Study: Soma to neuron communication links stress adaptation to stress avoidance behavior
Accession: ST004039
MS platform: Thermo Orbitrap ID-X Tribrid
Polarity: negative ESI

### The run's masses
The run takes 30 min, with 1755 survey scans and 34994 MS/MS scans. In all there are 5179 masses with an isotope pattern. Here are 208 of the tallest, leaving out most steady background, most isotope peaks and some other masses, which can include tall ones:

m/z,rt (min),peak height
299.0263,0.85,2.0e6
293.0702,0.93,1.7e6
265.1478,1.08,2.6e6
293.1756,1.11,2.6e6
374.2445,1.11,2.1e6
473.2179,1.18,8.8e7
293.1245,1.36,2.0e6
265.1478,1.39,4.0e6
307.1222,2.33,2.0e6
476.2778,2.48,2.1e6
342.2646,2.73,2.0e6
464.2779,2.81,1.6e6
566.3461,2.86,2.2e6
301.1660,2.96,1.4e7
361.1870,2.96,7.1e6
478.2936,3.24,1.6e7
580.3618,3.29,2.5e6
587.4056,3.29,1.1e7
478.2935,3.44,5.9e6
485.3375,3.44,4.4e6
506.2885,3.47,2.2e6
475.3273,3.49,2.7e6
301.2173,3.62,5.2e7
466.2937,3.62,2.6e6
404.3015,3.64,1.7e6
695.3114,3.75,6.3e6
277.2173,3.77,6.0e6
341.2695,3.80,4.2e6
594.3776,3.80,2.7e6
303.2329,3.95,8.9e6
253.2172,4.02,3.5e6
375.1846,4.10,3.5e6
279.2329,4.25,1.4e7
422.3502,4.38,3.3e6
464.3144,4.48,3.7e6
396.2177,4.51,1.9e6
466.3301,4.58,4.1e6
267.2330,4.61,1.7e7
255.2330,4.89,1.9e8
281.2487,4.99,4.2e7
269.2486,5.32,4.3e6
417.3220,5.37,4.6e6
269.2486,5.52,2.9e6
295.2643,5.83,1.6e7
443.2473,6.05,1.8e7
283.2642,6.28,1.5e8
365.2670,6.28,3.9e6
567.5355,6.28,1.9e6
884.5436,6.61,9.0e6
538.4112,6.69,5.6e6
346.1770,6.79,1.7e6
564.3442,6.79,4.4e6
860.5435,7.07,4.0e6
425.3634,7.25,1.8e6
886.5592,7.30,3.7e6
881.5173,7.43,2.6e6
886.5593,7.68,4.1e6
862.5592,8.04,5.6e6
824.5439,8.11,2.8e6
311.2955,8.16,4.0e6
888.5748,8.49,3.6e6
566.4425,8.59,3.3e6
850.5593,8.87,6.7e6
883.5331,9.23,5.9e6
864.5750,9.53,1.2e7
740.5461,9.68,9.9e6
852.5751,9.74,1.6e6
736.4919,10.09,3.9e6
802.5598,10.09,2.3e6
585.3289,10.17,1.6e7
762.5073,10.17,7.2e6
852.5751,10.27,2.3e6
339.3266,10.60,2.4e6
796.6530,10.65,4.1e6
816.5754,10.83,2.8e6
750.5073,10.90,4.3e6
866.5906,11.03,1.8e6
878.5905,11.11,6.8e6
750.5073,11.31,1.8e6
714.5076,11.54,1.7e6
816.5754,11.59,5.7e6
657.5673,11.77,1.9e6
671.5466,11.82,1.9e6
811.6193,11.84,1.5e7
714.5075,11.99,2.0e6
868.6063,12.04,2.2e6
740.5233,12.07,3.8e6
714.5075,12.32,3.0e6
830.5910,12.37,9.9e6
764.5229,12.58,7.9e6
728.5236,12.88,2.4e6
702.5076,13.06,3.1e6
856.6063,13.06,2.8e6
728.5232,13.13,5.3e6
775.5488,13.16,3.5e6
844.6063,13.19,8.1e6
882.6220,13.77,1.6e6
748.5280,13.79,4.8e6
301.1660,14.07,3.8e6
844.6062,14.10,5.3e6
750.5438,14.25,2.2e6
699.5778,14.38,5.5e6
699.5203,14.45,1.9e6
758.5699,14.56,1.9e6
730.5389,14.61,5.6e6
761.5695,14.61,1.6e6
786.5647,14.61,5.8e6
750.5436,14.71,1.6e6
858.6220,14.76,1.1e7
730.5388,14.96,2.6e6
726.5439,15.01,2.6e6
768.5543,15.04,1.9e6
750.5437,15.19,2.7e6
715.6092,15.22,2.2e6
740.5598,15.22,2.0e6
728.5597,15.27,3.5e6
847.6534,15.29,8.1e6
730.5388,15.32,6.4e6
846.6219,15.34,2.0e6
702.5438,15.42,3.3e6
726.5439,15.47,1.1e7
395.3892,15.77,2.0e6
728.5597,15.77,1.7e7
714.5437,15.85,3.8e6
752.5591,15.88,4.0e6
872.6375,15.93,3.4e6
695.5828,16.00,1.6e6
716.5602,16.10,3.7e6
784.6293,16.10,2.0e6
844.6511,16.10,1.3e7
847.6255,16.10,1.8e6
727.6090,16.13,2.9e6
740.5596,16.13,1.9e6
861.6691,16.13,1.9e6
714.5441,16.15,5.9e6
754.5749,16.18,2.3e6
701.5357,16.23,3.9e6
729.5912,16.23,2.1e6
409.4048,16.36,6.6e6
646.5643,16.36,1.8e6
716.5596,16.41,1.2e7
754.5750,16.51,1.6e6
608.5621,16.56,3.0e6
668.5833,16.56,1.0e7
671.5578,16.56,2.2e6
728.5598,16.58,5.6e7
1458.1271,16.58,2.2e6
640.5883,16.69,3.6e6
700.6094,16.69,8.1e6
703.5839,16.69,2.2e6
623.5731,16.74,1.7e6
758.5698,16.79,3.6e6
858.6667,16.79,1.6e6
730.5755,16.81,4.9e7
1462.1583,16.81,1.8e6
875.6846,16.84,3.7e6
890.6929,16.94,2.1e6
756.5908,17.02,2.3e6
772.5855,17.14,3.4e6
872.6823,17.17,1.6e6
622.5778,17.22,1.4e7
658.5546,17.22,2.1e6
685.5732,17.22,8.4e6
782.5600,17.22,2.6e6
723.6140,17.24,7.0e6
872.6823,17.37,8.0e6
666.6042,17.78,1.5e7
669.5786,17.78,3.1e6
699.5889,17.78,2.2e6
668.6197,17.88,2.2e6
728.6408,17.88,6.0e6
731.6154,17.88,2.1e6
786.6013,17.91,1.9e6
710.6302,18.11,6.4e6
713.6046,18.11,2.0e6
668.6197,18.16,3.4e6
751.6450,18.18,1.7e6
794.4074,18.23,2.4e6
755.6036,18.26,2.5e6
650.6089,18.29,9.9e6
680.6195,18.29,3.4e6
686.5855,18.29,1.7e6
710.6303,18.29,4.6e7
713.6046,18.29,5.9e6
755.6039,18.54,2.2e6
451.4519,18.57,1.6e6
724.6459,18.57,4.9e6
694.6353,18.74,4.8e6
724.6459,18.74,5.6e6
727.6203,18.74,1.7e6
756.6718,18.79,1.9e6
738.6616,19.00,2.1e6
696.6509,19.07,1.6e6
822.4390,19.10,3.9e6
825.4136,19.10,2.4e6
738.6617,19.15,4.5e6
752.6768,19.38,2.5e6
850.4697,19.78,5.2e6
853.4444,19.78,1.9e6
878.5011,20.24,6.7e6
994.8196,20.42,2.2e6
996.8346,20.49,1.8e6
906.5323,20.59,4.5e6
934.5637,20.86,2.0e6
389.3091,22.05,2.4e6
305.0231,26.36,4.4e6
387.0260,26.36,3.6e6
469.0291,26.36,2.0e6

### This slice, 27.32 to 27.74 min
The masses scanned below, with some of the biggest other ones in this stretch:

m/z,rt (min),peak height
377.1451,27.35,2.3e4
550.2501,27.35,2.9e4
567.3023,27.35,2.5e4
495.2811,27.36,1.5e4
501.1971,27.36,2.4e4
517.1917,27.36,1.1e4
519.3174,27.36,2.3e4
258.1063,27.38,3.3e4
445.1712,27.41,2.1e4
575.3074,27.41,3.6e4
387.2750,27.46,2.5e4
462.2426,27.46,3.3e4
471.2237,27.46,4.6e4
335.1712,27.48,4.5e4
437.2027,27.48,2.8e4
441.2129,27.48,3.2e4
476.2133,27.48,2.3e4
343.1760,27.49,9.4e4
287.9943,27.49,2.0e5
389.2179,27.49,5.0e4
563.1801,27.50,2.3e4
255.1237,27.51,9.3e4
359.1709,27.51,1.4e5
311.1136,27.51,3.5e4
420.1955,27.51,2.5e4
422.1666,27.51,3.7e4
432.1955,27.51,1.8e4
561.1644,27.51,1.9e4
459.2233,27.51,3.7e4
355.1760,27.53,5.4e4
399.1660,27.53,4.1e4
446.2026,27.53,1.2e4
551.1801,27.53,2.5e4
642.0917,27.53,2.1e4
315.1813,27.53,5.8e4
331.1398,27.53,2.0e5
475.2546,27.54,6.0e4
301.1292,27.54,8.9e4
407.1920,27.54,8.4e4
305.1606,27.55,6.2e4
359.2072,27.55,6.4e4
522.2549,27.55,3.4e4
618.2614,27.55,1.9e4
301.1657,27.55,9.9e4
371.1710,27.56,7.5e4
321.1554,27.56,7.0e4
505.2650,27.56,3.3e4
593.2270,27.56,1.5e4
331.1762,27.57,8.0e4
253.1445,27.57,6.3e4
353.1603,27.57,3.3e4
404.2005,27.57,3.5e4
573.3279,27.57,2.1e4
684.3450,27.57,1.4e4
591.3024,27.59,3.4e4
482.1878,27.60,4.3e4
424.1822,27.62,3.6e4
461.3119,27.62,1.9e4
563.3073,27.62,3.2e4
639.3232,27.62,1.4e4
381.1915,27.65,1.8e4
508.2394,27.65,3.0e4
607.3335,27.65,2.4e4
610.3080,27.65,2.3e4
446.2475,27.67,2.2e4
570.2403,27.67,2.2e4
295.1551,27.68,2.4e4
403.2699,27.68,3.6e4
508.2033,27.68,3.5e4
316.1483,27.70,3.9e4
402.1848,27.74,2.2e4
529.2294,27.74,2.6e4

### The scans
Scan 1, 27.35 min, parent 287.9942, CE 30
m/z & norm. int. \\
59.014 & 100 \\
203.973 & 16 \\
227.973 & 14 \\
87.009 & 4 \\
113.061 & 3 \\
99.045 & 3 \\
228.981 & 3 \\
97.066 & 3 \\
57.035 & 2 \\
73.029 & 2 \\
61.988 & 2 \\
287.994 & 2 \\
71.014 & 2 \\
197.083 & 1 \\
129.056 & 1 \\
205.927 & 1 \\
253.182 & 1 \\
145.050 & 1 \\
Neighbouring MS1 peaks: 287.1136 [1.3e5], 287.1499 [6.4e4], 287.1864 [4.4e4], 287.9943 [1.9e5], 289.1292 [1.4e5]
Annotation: Precursor loses C2H4O2 to 227.973. Candidate ion formulas, none certain: C8H8N3O5P2-, score 0.63; C6H11NO8PS-, score 0.36. The first would be C8H9N3O5P2 as [M-H]-. If C8H8N3O5P2-: fragment formulas: 227.973 C6H4N3O3P2-, 203.973 C4H4N3O3P2-, 59.014 C2H3O2-. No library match.

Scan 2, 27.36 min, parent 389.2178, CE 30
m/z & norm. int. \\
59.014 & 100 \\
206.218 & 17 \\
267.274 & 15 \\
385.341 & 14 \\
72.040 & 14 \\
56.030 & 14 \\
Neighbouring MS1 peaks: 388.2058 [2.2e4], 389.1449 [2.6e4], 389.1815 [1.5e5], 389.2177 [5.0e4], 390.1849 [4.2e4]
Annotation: Best ion formula, uncertain: C19H33O8-. Estimated probability 0.62. The spectrum may be mixed.
Fragment ions: 59.014 C2H3O2-

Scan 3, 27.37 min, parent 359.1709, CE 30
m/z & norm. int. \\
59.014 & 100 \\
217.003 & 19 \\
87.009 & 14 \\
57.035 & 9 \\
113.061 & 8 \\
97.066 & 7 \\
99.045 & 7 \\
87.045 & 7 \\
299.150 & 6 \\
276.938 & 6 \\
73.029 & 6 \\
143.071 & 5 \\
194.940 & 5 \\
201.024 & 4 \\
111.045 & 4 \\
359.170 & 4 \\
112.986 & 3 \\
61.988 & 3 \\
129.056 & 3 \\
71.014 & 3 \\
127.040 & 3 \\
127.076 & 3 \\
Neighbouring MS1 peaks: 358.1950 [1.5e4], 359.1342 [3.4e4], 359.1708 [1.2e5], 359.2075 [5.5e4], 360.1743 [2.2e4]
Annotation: Composition C17H27O8-; not identified further. Estimated probability 0.98.
Fragment ions: 359.170 precursor | 299.150 C15H23O6- loss of C2H4O2 | 143.071 C7H11O3- | 113.061 C6H9O2- | 99.045 C5H7O2- | 97.066 C6H9O- | 87.045 C4H7O2- | 87.009 C3H3O3- | 73.029 C3H5O2- | 59.014 C2H3O2- | 57.035 C3H5O-

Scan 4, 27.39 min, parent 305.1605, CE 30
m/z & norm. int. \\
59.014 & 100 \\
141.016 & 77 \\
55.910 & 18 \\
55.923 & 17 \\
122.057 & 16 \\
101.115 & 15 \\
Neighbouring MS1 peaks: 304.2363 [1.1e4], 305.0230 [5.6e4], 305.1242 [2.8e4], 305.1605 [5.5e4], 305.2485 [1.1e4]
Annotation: Composition C14H25O7-; not identified further. Another ion of the same compound would help confirm this. Much of the strong signal is not assigned to this ion. The spectrum may be mixed.

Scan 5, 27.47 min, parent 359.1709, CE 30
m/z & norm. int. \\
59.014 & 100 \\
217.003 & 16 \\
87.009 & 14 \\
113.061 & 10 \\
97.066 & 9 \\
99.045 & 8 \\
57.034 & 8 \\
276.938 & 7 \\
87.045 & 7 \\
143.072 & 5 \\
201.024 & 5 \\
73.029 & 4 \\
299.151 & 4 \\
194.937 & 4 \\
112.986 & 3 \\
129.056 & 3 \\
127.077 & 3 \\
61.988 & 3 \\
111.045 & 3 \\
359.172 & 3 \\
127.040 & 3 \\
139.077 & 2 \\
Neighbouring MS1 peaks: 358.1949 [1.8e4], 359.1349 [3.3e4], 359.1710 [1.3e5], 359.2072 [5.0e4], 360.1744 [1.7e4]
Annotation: Composition C17H27O8-; not identified further. Estimated probability 0.98.
Fragment ions: 359.172 precursor | 143.072 C7H11O3- | 113.061 C6H9O2- | 99.045 C5H7O2- | 97.066 C6H9O- | 87.045 C4H7O2- | 87.009 C3H3O3- | 73.029 C3H5O2- | 59.014 C2H3O2- | 57.034 C3H5O-

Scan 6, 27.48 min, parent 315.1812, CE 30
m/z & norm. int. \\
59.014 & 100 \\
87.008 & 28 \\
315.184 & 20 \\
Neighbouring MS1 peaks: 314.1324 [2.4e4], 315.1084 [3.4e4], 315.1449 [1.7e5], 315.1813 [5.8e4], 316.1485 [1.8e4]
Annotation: Composition C16H27O6-; not identified further. Estimated probability 0.99.
Fragment ions: 315.184 precursor | 87.008 C3H3O3- | 59.014 C2H3O2-

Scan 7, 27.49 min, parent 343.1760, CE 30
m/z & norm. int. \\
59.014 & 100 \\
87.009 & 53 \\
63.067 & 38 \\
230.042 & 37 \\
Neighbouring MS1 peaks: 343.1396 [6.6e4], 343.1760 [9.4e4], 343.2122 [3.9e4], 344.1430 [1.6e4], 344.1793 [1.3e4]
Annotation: Composition C17H27O7-; not identified further. Estimated probability 0.91.
Fragment ions: 230.042 C9H10O7-• | 87.009 C3H3O3- | 59.014 C2H3O2-

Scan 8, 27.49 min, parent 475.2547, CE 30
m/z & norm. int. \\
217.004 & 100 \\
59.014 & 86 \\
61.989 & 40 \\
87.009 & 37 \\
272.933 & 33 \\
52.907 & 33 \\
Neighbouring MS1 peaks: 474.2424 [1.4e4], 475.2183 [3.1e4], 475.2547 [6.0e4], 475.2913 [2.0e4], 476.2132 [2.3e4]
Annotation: Best ion formula, uncertain: C23H39O10-. Another ion of the same compound would help confirm this. Much of the strong signal is not assigned to this ion. The spectrum may be mixed.

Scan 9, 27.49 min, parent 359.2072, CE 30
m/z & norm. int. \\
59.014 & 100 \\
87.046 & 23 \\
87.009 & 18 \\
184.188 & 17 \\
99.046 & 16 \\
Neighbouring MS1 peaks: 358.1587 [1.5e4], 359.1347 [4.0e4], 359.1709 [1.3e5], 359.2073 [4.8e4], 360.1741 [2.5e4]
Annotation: Composition C18H31O7-; not identified further. Estimated probability 0.99.
Fragment ions: 99.046 C5H7O2- | 87.046 C4H7O2- | 87.009 C3H3O3- | 59.014 C2H3O2-

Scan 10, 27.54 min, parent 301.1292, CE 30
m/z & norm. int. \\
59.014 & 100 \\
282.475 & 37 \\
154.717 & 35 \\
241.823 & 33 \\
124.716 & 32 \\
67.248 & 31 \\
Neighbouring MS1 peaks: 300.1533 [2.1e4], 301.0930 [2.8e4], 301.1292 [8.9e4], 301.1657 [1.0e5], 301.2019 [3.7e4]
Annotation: Best ion formula, uncertain: C14H21O7-. A better scan would help confirm this. Much of the strong signal is not assigned to this ion. The spectrum may be mixed.

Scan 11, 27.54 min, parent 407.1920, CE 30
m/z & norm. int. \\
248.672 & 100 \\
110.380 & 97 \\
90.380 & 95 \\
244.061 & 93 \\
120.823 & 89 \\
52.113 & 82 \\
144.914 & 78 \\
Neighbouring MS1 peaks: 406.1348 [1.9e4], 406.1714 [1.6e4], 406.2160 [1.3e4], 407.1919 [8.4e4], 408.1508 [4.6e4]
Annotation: Best ion formula, uncertain: C18H31O10-. A better scan would help confirm this. Much of the strong signal is not assigned to this ion.

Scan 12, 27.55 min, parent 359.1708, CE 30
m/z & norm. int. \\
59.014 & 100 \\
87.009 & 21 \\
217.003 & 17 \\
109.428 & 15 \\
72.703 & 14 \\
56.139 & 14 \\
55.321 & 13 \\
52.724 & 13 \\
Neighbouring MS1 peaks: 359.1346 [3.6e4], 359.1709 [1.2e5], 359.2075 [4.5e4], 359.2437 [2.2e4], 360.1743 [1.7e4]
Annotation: Composition C17H27O8-; not identified further. Estimated probability 0.92. The spectrum may be mixed.
Fragment ions: 87.009 C3H3O3- | 59.014 C2H3O2-

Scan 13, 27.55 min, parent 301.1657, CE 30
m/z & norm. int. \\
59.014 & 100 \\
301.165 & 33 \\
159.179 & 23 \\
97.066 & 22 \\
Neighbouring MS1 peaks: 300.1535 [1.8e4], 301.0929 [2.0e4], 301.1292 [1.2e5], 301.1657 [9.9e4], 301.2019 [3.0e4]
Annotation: Best ion formula, uncertain: C15H25O6-. Estimated probability 0.89. The spectrum may be mixed.
Fragment ions: 301.165 precursor | 97.066 C6H9O- | 59.014 C2H3O2-

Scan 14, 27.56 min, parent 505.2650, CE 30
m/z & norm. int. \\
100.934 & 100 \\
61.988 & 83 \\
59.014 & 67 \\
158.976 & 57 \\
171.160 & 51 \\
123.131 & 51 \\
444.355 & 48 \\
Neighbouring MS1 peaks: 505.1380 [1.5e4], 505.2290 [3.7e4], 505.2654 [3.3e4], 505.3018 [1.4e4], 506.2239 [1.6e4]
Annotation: Best ion formula, uncertain: C24H41O11-. Another ion of the same compound would help confirm this. Much of the strong signal is not assigned to this ion. The spectrum may be mixed.

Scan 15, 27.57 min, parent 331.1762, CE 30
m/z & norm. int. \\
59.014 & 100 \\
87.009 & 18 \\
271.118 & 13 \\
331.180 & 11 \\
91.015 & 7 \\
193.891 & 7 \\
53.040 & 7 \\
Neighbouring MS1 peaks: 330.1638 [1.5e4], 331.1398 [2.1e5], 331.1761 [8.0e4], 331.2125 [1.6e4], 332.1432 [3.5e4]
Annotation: Composition C16H27O7-; not identified further. Estimated probability 0.98.
Fragment ions: 331.180 precursor | 271.118 C13H19O6- loss of C3H8O | 87.009 C3H3O3- | 59.014 C2H3O2- | 53.040 C4H5-

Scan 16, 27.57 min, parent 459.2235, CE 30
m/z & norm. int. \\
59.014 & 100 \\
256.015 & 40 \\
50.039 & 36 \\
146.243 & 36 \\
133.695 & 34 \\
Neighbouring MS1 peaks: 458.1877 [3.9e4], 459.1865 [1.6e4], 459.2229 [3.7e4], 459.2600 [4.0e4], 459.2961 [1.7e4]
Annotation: Best ion formula, uncertain: C22H35O10-. Another ion of the same compound would help confirm this. Much of the strong signal is not assigned to this ion. The spectrum may be mixed.

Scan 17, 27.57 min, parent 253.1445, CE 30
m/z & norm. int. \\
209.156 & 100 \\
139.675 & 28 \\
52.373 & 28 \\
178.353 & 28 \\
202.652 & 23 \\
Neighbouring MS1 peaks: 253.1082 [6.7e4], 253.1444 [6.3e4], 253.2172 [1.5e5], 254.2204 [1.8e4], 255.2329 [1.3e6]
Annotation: Composition C14H21O4-; not identified further. A better scan would help confirm this. The spectrum may be mixed.

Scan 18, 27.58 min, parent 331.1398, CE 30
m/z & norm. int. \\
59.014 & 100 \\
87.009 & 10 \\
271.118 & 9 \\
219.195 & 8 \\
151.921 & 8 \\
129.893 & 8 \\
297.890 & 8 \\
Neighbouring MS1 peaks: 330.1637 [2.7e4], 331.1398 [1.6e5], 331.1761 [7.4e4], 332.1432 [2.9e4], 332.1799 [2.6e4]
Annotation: Composition C15H23O8-; not identified further. Estimated probability 0.99.
Fragment ions: 87.009 C3H3O3- | 59.014 C2H3O2-

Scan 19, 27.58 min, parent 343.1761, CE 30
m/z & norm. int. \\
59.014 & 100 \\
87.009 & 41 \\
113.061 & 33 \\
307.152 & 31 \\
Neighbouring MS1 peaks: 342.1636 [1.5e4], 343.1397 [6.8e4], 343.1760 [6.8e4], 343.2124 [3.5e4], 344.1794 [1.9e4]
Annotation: Composition C17H27O7-; not identified further. Estimated probability 0.93.
Fragment ions: 113.061 C6H9O2- | 87.009 C3H3O3- | 59.014 C2H3O2-

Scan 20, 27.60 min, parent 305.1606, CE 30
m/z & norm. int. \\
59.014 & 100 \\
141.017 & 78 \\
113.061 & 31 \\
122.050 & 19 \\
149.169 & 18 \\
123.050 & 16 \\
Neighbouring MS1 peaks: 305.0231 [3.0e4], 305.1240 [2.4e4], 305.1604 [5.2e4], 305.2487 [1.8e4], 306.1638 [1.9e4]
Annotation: Best ion formula, uncertain: C14H25O7-. Another ion of the same compound would help confirm this. Much of the strong signal is not assigned to this ion. The spectrum may be mixed.

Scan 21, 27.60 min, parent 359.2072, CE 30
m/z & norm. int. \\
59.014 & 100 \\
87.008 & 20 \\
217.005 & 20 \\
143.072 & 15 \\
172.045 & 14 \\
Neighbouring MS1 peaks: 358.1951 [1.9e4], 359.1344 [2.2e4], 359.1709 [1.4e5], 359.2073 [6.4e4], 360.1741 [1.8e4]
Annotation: Composition C18H31O7-; not identified further. Estimated probability 0.95.
Fragment ions: 143.072 C7H11O3- | 87.008 C3H3O3- | 59.014 C2H3O2-

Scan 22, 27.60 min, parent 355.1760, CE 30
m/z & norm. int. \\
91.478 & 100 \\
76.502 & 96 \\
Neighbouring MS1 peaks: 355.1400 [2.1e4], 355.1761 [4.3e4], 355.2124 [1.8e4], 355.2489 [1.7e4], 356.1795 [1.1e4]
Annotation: Best ion formula, uncertain: C18H27O7-. Another ion of the same compound would help confirm this. Much of the strong signal is not assigned to this ion. The spectrum may be mixed.

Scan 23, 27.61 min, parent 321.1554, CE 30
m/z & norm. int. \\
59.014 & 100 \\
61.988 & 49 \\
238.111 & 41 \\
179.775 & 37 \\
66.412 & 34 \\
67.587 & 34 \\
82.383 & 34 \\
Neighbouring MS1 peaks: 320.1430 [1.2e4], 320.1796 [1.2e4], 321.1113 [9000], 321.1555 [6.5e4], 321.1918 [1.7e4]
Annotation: Best ion formula, uncertain: C14H25O8-. Much of the strong signal is not assigned to this ion.

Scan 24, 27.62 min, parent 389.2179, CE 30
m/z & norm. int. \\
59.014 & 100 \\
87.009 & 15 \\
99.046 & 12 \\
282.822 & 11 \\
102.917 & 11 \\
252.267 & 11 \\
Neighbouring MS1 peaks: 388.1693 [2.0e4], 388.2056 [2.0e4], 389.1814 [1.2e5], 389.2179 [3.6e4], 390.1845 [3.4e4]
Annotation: Composition C19H33O8-; not identified further. Estimated probability 0.95.
Fragment ions: 99.046 C5H7O2- | 87.009 C3H3O3- | 59.014 C2H3O2-

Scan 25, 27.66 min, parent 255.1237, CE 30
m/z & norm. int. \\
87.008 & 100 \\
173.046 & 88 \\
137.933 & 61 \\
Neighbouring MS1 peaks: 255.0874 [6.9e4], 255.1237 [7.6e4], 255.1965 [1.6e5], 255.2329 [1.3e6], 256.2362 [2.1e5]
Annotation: Composition C13H19O5-; not identified further. Estimated probability 0.93.
Fragment ions: 173.046 C7H9O5- loss of C6H10 | 87.008 C3H3O3-

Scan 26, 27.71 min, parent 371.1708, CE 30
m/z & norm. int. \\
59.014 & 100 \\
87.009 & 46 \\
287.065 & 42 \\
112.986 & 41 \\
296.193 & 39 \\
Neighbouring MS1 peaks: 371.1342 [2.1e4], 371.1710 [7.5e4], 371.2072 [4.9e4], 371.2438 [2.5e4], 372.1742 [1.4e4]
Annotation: Composition C18H27O8-; not identified further. Estimated probability 0.93.
Fragment ions: 87.009 C3H3O3- | 59.014 C2H3O2-

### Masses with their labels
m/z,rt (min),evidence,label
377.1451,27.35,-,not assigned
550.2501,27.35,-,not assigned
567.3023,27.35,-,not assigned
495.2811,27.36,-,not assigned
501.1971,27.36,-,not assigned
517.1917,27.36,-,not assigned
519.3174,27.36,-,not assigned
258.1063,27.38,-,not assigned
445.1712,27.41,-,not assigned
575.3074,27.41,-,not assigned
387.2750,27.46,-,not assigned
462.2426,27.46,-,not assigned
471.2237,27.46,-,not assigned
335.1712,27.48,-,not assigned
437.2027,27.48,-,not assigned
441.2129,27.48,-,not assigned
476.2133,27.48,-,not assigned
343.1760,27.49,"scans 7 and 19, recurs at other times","C17H27O7- (perhaps background, or a peak's tail)"
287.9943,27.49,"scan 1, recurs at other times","not assigned (perhaps background, or a peak's tail)"
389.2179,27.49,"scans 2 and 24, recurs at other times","tentatively C19H33O8- (the spectrum may be mixed) (perhaps background, or a peak's tail)"
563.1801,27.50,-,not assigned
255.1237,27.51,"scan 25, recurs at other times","C13H19O5- (perhaps background, or a peak's tail)"
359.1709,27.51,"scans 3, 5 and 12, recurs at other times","C17H27O8- (perhaps background, or a peak's tail)"
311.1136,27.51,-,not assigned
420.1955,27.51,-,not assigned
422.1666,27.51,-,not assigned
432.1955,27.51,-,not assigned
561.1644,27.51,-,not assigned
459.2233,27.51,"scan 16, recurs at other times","tentatively C22H35O10- (the spectrum may be mixed) (perhaps background, or a peak's tail)"
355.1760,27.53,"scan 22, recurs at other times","tentatively C18H27O7- (the spectrum may be mixed) (perhaps background, or a peak's tail)"
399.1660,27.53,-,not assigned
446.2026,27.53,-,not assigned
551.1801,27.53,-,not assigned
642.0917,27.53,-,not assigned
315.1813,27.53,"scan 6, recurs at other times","C16H27O6- (perhaps background, or a peak's tail)"
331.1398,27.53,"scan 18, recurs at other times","C15H23O8- (perhaps background, or a peak's tail)"
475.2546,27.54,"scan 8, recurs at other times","tentatively C23H39O10- (the spectrum may be mixed) (perhaps background, or a peak's tail)"
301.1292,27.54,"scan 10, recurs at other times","tentatively C14H21O7- (the spectrum may be mixed) (perhaps background, or a peak's tail)"
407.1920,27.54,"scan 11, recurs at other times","tentatively C18H31O10- (the spectrum may be mixed) (perhaps background, or a peak's tail)"
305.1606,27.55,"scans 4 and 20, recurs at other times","probably C14H25O7- (the spectrum may be mixed) (perhaps background, or a peak's tail)"
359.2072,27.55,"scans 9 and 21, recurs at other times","C18H31O7- (perhaps background, or a peak's tail)"
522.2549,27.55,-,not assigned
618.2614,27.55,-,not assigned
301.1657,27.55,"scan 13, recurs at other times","tentatively C15H25O6- (the spectrum may be mixed) (perhaps background, or a peak's tail)"
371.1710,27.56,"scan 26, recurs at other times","C18H27O8- (perhaps background, or a peak's tail)"
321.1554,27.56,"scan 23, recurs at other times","tentatively C14H25O8- (the spectrum may be mixed) (perhaps background, or a peak's tail)"
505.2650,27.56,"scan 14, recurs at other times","tentatively C24H41O11- (the spectrum may be mixed) (perhaps background, or a peak's tail)"
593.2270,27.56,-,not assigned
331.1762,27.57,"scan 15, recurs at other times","C16H27O7- (perhaps background, or a peak's tail)"
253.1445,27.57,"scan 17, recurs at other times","probably C14H21O4- (the spectrum may be mixed) (perhaps background, or a peak's tail)"
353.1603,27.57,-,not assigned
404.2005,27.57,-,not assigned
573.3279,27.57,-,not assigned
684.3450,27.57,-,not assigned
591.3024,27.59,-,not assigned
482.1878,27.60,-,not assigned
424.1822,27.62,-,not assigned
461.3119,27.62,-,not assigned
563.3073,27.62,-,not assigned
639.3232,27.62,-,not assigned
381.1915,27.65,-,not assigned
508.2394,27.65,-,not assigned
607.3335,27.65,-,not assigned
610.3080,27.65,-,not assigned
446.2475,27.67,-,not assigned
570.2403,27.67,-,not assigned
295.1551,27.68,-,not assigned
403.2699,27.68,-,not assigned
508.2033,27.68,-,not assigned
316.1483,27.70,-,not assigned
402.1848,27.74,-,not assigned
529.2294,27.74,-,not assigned